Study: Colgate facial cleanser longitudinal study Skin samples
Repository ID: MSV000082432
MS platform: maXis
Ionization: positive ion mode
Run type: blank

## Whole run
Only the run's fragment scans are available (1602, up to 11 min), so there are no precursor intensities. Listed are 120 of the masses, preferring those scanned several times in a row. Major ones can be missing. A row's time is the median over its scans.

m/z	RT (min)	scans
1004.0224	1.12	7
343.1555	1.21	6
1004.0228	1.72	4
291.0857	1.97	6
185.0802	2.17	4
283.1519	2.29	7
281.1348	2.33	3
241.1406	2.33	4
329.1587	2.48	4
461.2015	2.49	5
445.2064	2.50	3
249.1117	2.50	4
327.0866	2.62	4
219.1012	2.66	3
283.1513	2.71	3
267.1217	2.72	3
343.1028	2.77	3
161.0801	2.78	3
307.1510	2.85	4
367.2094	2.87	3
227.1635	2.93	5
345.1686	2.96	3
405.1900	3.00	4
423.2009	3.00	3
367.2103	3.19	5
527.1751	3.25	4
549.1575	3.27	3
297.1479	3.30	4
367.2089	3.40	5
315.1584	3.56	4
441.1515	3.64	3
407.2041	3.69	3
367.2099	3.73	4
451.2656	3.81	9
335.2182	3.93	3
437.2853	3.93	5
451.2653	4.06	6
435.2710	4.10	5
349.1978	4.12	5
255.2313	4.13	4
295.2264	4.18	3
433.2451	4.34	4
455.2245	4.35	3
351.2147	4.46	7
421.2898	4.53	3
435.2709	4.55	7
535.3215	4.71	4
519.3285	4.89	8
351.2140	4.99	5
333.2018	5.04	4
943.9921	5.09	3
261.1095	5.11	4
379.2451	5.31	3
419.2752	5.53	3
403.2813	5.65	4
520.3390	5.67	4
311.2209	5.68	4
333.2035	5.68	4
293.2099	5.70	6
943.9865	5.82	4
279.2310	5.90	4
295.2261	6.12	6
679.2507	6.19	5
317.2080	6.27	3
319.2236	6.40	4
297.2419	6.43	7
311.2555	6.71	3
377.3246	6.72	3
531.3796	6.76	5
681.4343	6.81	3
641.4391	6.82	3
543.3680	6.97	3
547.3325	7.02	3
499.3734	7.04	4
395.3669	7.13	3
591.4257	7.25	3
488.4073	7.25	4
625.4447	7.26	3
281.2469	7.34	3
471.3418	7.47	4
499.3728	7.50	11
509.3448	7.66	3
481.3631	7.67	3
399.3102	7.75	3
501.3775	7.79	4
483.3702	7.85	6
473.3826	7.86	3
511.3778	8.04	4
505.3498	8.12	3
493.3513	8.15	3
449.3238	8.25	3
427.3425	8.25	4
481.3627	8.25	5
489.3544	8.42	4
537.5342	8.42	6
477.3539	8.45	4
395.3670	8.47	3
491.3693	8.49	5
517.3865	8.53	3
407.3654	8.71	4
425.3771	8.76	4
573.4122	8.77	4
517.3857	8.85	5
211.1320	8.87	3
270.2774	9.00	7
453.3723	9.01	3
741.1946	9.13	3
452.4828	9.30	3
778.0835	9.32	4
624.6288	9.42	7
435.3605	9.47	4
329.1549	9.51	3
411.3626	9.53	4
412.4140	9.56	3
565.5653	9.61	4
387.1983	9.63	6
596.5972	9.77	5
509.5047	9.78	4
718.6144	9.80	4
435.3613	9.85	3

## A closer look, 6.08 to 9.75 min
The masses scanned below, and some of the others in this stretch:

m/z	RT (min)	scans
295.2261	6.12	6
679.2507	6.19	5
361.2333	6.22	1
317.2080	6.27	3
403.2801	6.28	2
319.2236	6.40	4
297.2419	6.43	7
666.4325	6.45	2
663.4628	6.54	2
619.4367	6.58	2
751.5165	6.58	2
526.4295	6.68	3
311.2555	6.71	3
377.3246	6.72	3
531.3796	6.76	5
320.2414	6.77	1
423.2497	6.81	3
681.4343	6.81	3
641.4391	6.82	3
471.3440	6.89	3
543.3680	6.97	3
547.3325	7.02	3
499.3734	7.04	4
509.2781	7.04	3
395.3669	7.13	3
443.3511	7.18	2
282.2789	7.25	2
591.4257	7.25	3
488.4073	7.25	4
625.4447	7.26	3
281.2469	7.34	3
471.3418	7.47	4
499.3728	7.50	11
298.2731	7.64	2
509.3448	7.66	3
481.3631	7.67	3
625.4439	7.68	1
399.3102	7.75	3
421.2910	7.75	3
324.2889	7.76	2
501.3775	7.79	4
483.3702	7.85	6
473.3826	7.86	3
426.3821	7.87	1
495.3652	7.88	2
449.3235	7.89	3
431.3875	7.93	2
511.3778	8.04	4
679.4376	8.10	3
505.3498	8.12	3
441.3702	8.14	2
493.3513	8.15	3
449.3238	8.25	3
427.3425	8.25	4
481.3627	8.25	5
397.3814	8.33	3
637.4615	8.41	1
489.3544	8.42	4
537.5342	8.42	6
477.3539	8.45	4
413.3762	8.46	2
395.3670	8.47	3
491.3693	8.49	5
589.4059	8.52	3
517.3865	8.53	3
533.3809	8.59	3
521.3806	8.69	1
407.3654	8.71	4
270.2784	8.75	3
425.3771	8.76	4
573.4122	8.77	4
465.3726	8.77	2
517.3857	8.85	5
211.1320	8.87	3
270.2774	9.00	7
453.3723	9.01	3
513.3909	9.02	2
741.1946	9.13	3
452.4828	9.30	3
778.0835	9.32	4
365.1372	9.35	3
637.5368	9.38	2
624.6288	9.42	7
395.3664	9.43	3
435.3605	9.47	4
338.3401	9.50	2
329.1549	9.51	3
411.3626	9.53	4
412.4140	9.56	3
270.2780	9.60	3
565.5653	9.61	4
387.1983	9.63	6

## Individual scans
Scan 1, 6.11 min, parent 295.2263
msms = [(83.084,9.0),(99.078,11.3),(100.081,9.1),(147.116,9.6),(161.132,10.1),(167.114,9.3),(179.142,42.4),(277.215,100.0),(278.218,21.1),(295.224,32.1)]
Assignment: Ion C18H31O3+, likely [M+H]+ of C18H30O3; structure open.
Peaks: 83.084 C6H11+; 147.116 C11H15+; 161.132 C12H17+; 179.142 C12H19O+; 277.215 C18H29O2+; 295.224 precursor

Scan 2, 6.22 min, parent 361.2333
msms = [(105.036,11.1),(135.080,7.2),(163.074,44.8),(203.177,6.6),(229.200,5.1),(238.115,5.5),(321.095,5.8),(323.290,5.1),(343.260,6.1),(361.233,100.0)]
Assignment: Ion formula C20H34NaO4+; adduct and structure open. Another ion of the same compound would help confirm this.
Peaks: 135.080 C9H11O+; 361.233 precursor

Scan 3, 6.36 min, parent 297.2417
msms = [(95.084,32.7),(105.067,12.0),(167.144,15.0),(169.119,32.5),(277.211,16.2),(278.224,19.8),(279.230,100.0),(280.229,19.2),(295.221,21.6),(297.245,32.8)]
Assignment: Ion formula C18H33O3+; adduct and structure open.
Peaks: 95.084 C7H11+; 167.144 C11H19O+; 279.230 C18H31O2+; 297.245 precursor

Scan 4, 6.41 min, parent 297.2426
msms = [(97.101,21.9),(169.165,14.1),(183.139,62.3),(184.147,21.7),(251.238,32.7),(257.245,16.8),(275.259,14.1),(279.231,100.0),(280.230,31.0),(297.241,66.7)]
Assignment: Ion formula C18H33O3+; adduct and structure open.
Peaks: 97.101 C7H13+; 183.139 C11H19O2+; 251.238 C17H31O+; 279.231 C18H31O2+; 297.241 precursor

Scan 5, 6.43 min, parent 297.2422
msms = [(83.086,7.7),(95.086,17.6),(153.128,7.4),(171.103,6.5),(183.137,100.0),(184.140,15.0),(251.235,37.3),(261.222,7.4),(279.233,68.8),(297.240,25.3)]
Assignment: Ion C18H33O3+, likely [M+H]+ of C18H32O3; structure open.
Peaks: 83.086 C6H11+; 95.086 C7H11+; 153.128 C10H17O+; 183.137 C11H19O2+; 251.235 C17H31O+; 261.222 C18H29O+; 279.233 C18H31O2+; 297.240 precursor

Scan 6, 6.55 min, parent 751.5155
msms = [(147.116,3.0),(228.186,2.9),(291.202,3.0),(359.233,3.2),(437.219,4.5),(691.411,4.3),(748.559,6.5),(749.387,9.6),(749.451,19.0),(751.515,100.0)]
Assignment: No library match. No confident formula. Small ions: 147.116 C11H15+.

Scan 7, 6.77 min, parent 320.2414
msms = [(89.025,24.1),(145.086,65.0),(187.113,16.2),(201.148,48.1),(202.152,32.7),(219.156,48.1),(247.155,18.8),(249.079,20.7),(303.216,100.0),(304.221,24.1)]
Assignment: Ion formula C16H34NO5+; adduct and structure open.
Peaks: 145.086 C7H13O3+; 201.148 C11H21O3+; 247.155 C12H23O5+; 303.216 C16H31O5+

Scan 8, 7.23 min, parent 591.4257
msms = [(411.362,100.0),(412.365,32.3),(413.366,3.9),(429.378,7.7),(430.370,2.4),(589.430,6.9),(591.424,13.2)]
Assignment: Ion C35H59O7+, likely [M+H]+ of C35H58O7; structure open.
Chance of each structure for C35H58O7 [M+H]+: CCC(CCC(C)C1CCC2C3C(=O)C=C4CC(OC5OC(CO)C(O)C(O)C5O)CCC4(C)C3CCC12C)C(C)C (0.47); not listed (0.53)
Peaks: 411.362 C29H47O+; 591.424 precursor

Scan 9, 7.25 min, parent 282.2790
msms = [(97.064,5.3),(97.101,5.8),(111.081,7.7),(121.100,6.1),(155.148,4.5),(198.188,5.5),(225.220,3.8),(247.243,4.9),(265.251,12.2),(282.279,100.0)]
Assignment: Ion formula C18H36NO+; adduct and structure open.
Peaks: 97.064 C6H9O+; 97.101 C7H13+; 111.081 C7H11O+; 121.100 C9H13+; 225.220 C15H29O+; 247.243 C18H31+; 265.251 C18H33O+; 282.279 precursor

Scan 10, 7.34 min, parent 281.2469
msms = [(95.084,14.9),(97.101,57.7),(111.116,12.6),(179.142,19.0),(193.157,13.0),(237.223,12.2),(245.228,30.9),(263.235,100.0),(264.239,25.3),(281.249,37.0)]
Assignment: Ion formula C18H33O2+; adduct and structure open. Class: Fatty Acyls.
Peaks: 97.101 C7H13+; 111.116 C8H15+; 179.142 C12H19O+; 193.157 C13H21O+; 237.223 C16H29O+; 245.228 C18H29+; 263.235 C18H31O+; 281.249 precursor

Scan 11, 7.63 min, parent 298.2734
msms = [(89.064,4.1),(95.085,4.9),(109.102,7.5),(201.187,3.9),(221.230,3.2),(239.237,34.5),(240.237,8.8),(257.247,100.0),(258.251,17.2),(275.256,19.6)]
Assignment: Ion formula C18H36NO2+; adduct and structure open.
Peaks: 95.085 C7H11+; 109.102 C8H13+; 239.237 C16H31O+; 257.247 C16H33O2+

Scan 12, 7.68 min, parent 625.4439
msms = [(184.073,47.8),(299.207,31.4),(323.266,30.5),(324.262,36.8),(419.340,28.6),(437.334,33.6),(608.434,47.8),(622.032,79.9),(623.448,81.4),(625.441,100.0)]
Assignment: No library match. No confident formula.

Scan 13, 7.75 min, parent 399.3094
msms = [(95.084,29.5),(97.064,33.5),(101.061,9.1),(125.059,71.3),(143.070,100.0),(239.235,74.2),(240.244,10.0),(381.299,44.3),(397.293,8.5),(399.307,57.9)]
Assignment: Ion C23H43O5+, likely [M+H]+ of C23H42O5; structure open.
Peaks: 97.064 C6H9O+; 101.061 C5H9O2+; 125.059 C7H9O2+; 143.070 C7H11O3+; 239.235 C16H31O+; 381.299 C23H41O4+; 399.307 precursor

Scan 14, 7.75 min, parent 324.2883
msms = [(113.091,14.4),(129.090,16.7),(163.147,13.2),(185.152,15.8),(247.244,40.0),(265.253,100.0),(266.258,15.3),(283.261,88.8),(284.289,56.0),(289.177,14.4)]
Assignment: Ion formula C20H38NO2+; adduct and structure open.
Peaks: 129.090 C7H13O2+; 163.147 C12H19+; 185.152 C11H21O2+; 247.244 C18H31+; 265.253 C18H33O+; 283.261 C18H35O2+

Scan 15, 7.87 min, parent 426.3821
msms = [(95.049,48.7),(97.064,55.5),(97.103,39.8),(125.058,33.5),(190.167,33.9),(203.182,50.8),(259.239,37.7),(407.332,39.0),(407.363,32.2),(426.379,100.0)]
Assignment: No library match. No confident formula.

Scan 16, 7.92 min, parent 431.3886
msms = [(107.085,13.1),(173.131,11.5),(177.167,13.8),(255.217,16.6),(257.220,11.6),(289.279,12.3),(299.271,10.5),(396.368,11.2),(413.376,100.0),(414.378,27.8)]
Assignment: Ion formula C29H51O2+; adduct and structure open.
Peaks: 107.085 C8H11+; 173.131 C13H17+; 299.271 C22H35+; 413.376 C29H49O+

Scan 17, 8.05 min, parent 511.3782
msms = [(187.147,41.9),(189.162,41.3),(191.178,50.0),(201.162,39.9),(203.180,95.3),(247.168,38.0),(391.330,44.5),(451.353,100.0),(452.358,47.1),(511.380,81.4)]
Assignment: Ion formula C33H51O4+; adduct and structure open. Class: Prenol lipids.
Peaks: 187.147 C14H19+; 189.162 C14H21+; 191.178 C14H23+; 201.162 C15H21+; 203.180 C15H23+; 247.168 C16H23O2+; 451.353 C31H47O2+; 511.380 precursor

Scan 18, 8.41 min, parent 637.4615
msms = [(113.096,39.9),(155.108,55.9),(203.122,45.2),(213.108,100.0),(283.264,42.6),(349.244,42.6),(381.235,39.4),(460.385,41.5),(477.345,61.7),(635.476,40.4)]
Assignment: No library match. No confident formula.

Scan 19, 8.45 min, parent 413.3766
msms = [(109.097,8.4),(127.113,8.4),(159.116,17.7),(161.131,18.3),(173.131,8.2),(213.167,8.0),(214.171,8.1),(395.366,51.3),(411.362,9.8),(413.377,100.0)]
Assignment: Ion formula C29H49O+; adduct and structure open. Class: Steroids and steroid derivatives.
Peaks: 159.116 C12H15+; 395.366 C29H47+; 413.377 precursor

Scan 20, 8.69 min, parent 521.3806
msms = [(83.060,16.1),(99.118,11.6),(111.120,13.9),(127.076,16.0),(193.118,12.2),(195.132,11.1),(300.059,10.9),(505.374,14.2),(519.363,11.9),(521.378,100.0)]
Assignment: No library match. No confident formula. Small ions: 127.076 C7H11O2+, 99.118 C7H15+.

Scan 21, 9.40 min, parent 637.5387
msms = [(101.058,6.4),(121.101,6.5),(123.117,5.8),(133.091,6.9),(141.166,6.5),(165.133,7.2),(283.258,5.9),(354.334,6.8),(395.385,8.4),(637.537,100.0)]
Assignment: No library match. No confident formula. Small ions: 123.117 C9H15+, 121.101 C9H13+.

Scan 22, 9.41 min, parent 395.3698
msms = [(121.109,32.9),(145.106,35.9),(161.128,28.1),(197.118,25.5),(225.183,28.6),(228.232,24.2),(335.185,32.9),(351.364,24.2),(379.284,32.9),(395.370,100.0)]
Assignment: Tentative composition C29H47+. This scan alone may not settle the call. Some main peaks are unassigned, so the spectrum may be mixed.

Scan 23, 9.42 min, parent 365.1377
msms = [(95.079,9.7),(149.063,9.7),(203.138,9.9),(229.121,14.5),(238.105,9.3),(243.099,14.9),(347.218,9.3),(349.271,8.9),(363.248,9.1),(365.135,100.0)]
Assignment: Tentative composition C20H22NaO5+. Another ion of the same compound would help confirm this.

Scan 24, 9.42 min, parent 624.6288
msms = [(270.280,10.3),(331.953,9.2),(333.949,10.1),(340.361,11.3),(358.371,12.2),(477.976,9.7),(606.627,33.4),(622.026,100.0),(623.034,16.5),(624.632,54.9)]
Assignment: Tentative composition C40H82NO3+. Some main peaks are unassigned, so the spectrum may be mixed.

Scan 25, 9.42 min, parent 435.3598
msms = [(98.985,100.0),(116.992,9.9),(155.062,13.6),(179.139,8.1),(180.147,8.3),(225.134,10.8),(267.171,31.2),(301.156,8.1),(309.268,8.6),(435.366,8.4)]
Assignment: Ion C24H52O4P+, likely [M+H]+ of C24H51O4P; structure open.
Chance of each structure for C24H51O4P [M+H]+: didodecyl hydrogen phosphate, CCCCCCCCCCCCOP(=O)(O)OCCCCCCCCCCCC (0.29); dodecyl dihexyl phosphate, CCCCCCCCCCCCOP(=O)(OCCCCCC)OCCCCCC (0.10); Tris(2-ethylhexyl)phosphate, CCCCC(CC)COP(=O)(OCC(CC)CCCC)OCC(CC)CCCC (0.05); bis(2-butyloctyl) hydrogen phosphate, CCCCCCC(CCCC)COP(=O)(O)OCC(CCCC)CCCCCC (0.04); trioctyl phosphate, CCCCCCCCOP(=O)(OCCCCCCCC)OCCCCCCCC (0.03); not listed (0.49)
Peaks: 98.985 H4O4P+; 267.171 C12H28O4P+

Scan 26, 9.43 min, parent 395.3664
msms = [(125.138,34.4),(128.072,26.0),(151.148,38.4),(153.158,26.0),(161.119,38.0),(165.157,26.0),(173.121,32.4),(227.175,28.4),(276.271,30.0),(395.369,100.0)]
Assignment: Tentative composition C29H47+. This scan alone may not settle the call. Some main peaks are unassigned, so the spectrum may be mixed.

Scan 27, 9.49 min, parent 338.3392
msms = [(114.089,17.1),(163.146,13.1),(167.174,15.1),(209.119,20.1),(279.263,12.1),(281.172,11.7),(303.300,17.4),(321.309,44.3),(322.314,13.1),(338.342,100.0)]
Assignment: Tentative composition C22H44NO+.

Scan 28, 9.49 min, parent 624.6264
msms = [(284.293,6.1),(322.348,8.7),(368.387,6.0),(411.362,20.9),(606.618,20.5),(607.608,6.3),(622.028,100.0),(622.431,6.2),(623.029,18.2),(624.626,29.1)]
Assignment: Tentative composition C40H82NO3+. Some main peaks are unassigned, so the spectrum may be mixed.

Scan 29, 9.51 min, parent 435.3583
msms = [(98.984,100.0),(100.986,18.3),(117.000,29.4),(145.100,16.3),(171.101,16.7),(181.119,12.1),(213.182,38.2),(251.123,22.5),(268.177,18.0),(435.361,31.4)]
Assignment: [M+H]+ of C24H51O4P; best candidate, uncertain: Tris(2-ethylhexyl)phosphate, CCCCC(CC)COP(=O)(OCC(CC)CCCC)OCC(CC)CCCC.

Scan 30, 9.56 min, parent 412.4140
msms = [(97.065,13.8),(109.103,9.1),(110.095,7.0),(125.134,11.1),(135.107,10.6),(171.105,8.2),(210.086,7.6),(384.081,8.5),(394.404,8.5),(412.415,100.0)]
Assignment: Tentative composition C26H54NO2+.

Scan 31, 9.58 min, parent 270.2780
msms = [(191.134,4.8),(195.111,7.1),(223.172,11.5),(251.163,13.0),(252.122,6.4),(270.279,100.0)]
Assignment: Tentative composition C17H36NO+.

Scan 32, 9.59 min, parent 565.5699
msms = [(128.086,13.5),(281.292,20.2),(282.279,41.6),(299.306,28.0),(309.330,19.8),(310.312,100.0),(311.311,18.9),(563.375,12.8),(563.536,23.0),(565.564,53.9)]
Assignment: [M+H]+ of C36H72N2O2; a weak lead is N-[2-(hexadecanoylamino)ethyl]octadecanamide, CCCCCCCCCCCCCCCCCC(=O)NCCNC(=O)CCCCCCCCCCCCCCC or something close to it. This scan alone may not settle the call.
Peaks: 281.292 C18H37N2+; 282.279 C18H36NO+; 299.306 C18H39N2O+; 310.312 C20H40NO+; 565.564 precursor

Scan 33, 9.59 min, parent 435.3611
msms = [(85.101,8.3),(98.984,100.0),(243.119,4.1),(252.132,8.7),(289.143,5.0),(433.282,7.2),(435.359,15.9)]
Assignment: Ion C24H52O4P+, likely [M+H]+ of C24H51O4P; structure open. Class: Organic phosphoric acids and derivatives.
Peaks: 85.101 C6H13+; 98.984 H4O4P+; 435.359 precursor

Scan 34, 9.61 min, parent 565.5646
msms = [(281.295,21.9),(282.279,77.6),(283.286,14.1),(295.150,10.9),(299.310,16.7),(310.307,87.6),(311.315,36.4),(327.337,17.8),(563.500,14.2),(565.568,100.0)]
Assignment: Tentative composition C36H73N2O2+.
Chance of each structure for C36H72N2O2 [M+H]+: N-[2-(hexadecanoylamino)ethyl]octadecanamide, CCCCCCCCCCCCCCCCCC(=O)NCCNC(=O)CCCCCCCCCCCCCCC (0.20); N-[4-(hexadecanoylamino)butyl]hexadecanamide, CCCCCCCCCCCCCCCC(=O)NCCCCNC(=O)CCCCCCCCCCCCCCC (0.11); not listed (0.69)
Peaks: 281.295 C18H37N2+; 282.279 C18H36NO+; 310.307 C20H40NO+; 327.337 C20H43N2O+; 565.568 precursor

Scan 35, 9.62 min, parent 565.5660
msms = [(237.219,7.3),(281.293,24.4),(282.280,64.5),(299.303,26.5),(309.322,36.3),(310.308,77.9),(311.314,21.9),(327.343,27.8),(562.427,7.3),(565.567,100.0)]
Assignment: [M+H]+ of C36H72N2O2; a weak lead is N-[2-(hexadecanoylamino)ethyl]octadecanamide, CCCCCCCCCCCCCCCCCC(=O)NCCNC(=O)CCCCCCCCCCCCCCC or something close to it.
Peaks: 237.219 C16H29O+; 281.293 C18H37N2+; 282.280 C18H36NO+; 299.303 C18H39N2O+; 310.308 C20H40NO+; 565.567 precursor

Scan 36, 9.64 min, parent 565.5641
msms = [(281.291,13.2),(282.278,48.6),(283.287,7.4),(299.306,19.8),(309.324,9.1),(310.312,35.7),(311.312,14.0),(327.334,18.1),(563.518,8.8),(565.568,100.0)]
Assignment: [M+H]+ of C36H72N2O2; probably N-[2-(hexadecanoylamino)ethyl]octadecanamide, CCCCCCCCCCCCCCCCCC(=O)NCCNC(=O)CCCCCCCCCCCCCCC or a near isomer. Class: Fatty Acyls. This scan alone may not settle the call.
Peaks: 282.278 C18H36NO+; 299.306 C18H39N2O+; 309.324 C20H41N2+; 310.312 C20H40NO+; 565.568 precursor

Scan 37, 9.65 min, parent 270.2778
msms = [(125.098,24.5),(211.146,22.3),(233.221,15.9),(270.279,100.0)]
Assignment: Ion formula C17H36NO+; adduct and structure open. This scan alone may not settle the call.

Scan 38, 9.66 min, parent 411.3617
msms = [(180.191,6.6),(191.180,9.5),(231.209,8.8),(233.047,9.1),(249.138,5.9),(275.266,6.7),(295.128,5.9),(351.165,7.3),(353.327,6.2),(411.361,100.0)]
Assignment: Tentative composition C29H47O+.

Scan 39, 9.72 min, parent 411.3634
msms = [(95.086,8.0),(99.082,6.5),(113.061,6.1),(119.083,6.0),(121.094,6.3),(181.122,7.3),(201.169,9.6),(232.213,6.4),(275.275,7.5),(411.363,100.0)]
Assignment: Tentative composition C29H47O+. This scan alone may not settle the call.

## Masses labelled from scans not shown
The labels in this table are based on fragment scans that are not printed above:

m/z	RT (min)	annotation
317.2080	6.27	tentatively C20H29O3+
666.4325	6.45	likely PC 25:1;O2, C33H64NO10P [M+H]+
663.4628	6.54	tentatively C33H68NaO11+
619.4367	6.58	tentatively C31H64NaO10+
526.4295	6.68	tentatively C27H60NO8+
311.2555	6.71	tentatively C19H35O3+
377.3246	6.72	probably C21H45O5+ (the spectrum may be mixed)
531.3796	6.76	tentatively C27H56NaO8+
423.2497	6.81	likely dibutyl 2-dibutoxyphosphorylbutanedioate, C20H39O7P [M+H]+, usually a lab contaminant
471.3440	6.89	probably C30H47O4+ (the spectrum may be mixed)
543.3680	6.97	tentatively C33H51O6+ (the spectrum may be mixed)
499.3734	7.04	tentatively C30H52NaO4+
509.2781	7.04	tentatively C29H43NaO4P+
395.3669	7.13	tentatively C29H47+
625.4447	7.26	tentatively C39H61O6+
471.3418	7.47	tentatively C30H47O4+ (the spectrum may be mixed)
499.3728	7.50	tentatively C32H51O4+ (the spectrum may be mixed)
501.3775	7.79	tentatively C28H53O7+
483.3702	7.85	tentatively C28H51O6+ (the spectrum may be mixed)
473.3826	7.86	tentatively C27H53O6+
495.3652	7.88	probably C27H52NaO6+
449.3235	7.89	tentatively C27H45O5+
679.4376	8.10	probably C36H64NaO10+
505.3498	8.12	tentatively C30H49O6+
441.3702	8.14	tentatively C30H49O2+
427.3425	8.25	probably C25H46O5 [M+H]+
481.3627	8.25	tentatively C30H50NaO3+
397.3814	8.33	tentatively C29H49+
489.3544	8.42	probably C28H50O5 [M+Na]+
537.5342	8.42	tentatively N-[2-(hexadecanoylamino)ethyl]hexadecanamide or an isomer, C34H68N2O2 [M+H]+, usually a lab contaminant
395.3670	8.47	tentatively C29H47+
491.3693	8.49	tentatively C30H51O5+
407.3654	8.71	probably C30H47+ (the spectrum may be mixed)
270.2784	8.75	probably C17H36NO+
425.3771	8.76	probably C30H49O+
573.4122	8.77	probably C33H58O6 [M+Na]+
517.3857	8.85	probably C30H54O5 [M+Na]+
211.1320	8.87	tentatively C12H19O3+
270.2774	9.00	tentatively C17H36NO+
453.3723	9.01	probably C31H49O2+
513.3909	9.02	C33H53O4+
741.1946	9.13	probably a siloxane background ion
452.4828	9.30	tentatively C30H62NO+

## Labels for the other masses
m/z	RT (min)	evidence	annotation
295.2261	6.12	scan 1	probably C18H30O3 [M+H]+
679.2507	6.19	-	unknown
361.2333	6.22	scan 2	probably C20H34NaO4+
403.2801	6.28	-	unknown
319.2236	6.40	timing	probably [M+Na]+ of the molecule that gives 297.2419 (C18H32O3)
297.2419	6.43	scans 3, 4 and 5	probably C18H32O3 [M+H]+
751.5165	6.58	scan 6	unknown
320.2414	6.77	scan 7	C16H34NO5+
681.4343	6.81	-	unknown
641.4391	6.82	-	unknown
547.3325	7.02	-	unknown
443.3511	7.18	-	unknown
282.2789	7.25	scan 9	C18H36NO+
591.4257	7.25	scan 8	probably C35H58O7 [M+H]+
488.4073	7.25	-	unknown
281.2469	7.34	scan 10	C18H33O2+
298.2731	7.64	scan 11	C18H36NO2+
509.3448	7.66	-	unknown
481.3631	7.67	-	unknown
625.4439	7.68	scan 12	unknown
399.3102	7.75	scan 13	probably C23H42O5 [M+H]+
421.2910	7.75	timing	probably [M+Na]+ of the molecule that gives 399.3102 (C23H42O5)
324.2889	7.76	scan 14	C20H38NO2+
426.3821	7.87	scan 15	unknown
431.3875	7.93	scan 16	C29H51O2+
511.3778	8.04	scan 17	C33H51O4+
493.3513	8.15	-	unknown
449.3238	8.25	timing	probably [M+Na]+ of the molecule that gives 427.3425 (C25H46O5)
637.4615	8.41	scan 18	unknown
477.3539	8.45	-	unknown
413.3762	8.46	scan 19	C29H49O+
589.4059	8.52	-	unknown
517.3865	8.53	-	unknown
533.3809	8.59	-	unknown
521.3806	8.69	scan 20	unknown
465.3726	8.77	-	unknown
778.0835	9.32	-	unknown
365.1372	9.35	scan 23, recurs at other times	tentatively C20H22NaO5+ (perhaps background, or a peak's tail)
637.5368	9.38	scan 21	unknown
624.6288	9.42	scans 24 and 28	tentatively C40H82NO3+ (the spectrum may be mixed)
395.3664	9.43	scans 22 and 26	tentatively C29H47+ (the spectrum may be mixed)
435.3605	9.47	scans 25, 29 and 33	tentatively Tris(2-ethylhexyl)phosphate, C24H51O4P [M+H]+, usually a lab contaminant
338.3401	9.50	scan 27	tentatively C22H44NO+
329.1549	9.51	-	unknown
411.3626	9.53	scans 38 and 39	tentatively C29H47O+
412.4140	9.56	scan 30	tentatively C26H54NO2+
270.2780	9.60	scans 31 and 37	tentatively C17H36NO+
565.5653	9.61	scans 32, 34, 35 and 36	likely N-[2-(hexadecanoylamino)ethyl]octadecanamide or an isomer, C36H72N2O2 [M+H]+, usually a lab contaminant
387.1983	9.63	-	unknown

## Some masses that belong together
- At 6.43 min, 2 masses probably come from one molecule, C18H32O3: 297.2419 [M+H]+ and 319.2236 [M+Na]+.
- At 7.75 min, 2 masses probably come from one molecule, C23H42O5: 399.3102 [M+H]+ and 421.2910 [M+Na]+.
- At 8.25 min, 2 masses probably come from one molecule, C25H46O5: 427.3425 [M+H]+ and 449.3238 [M+Na]+.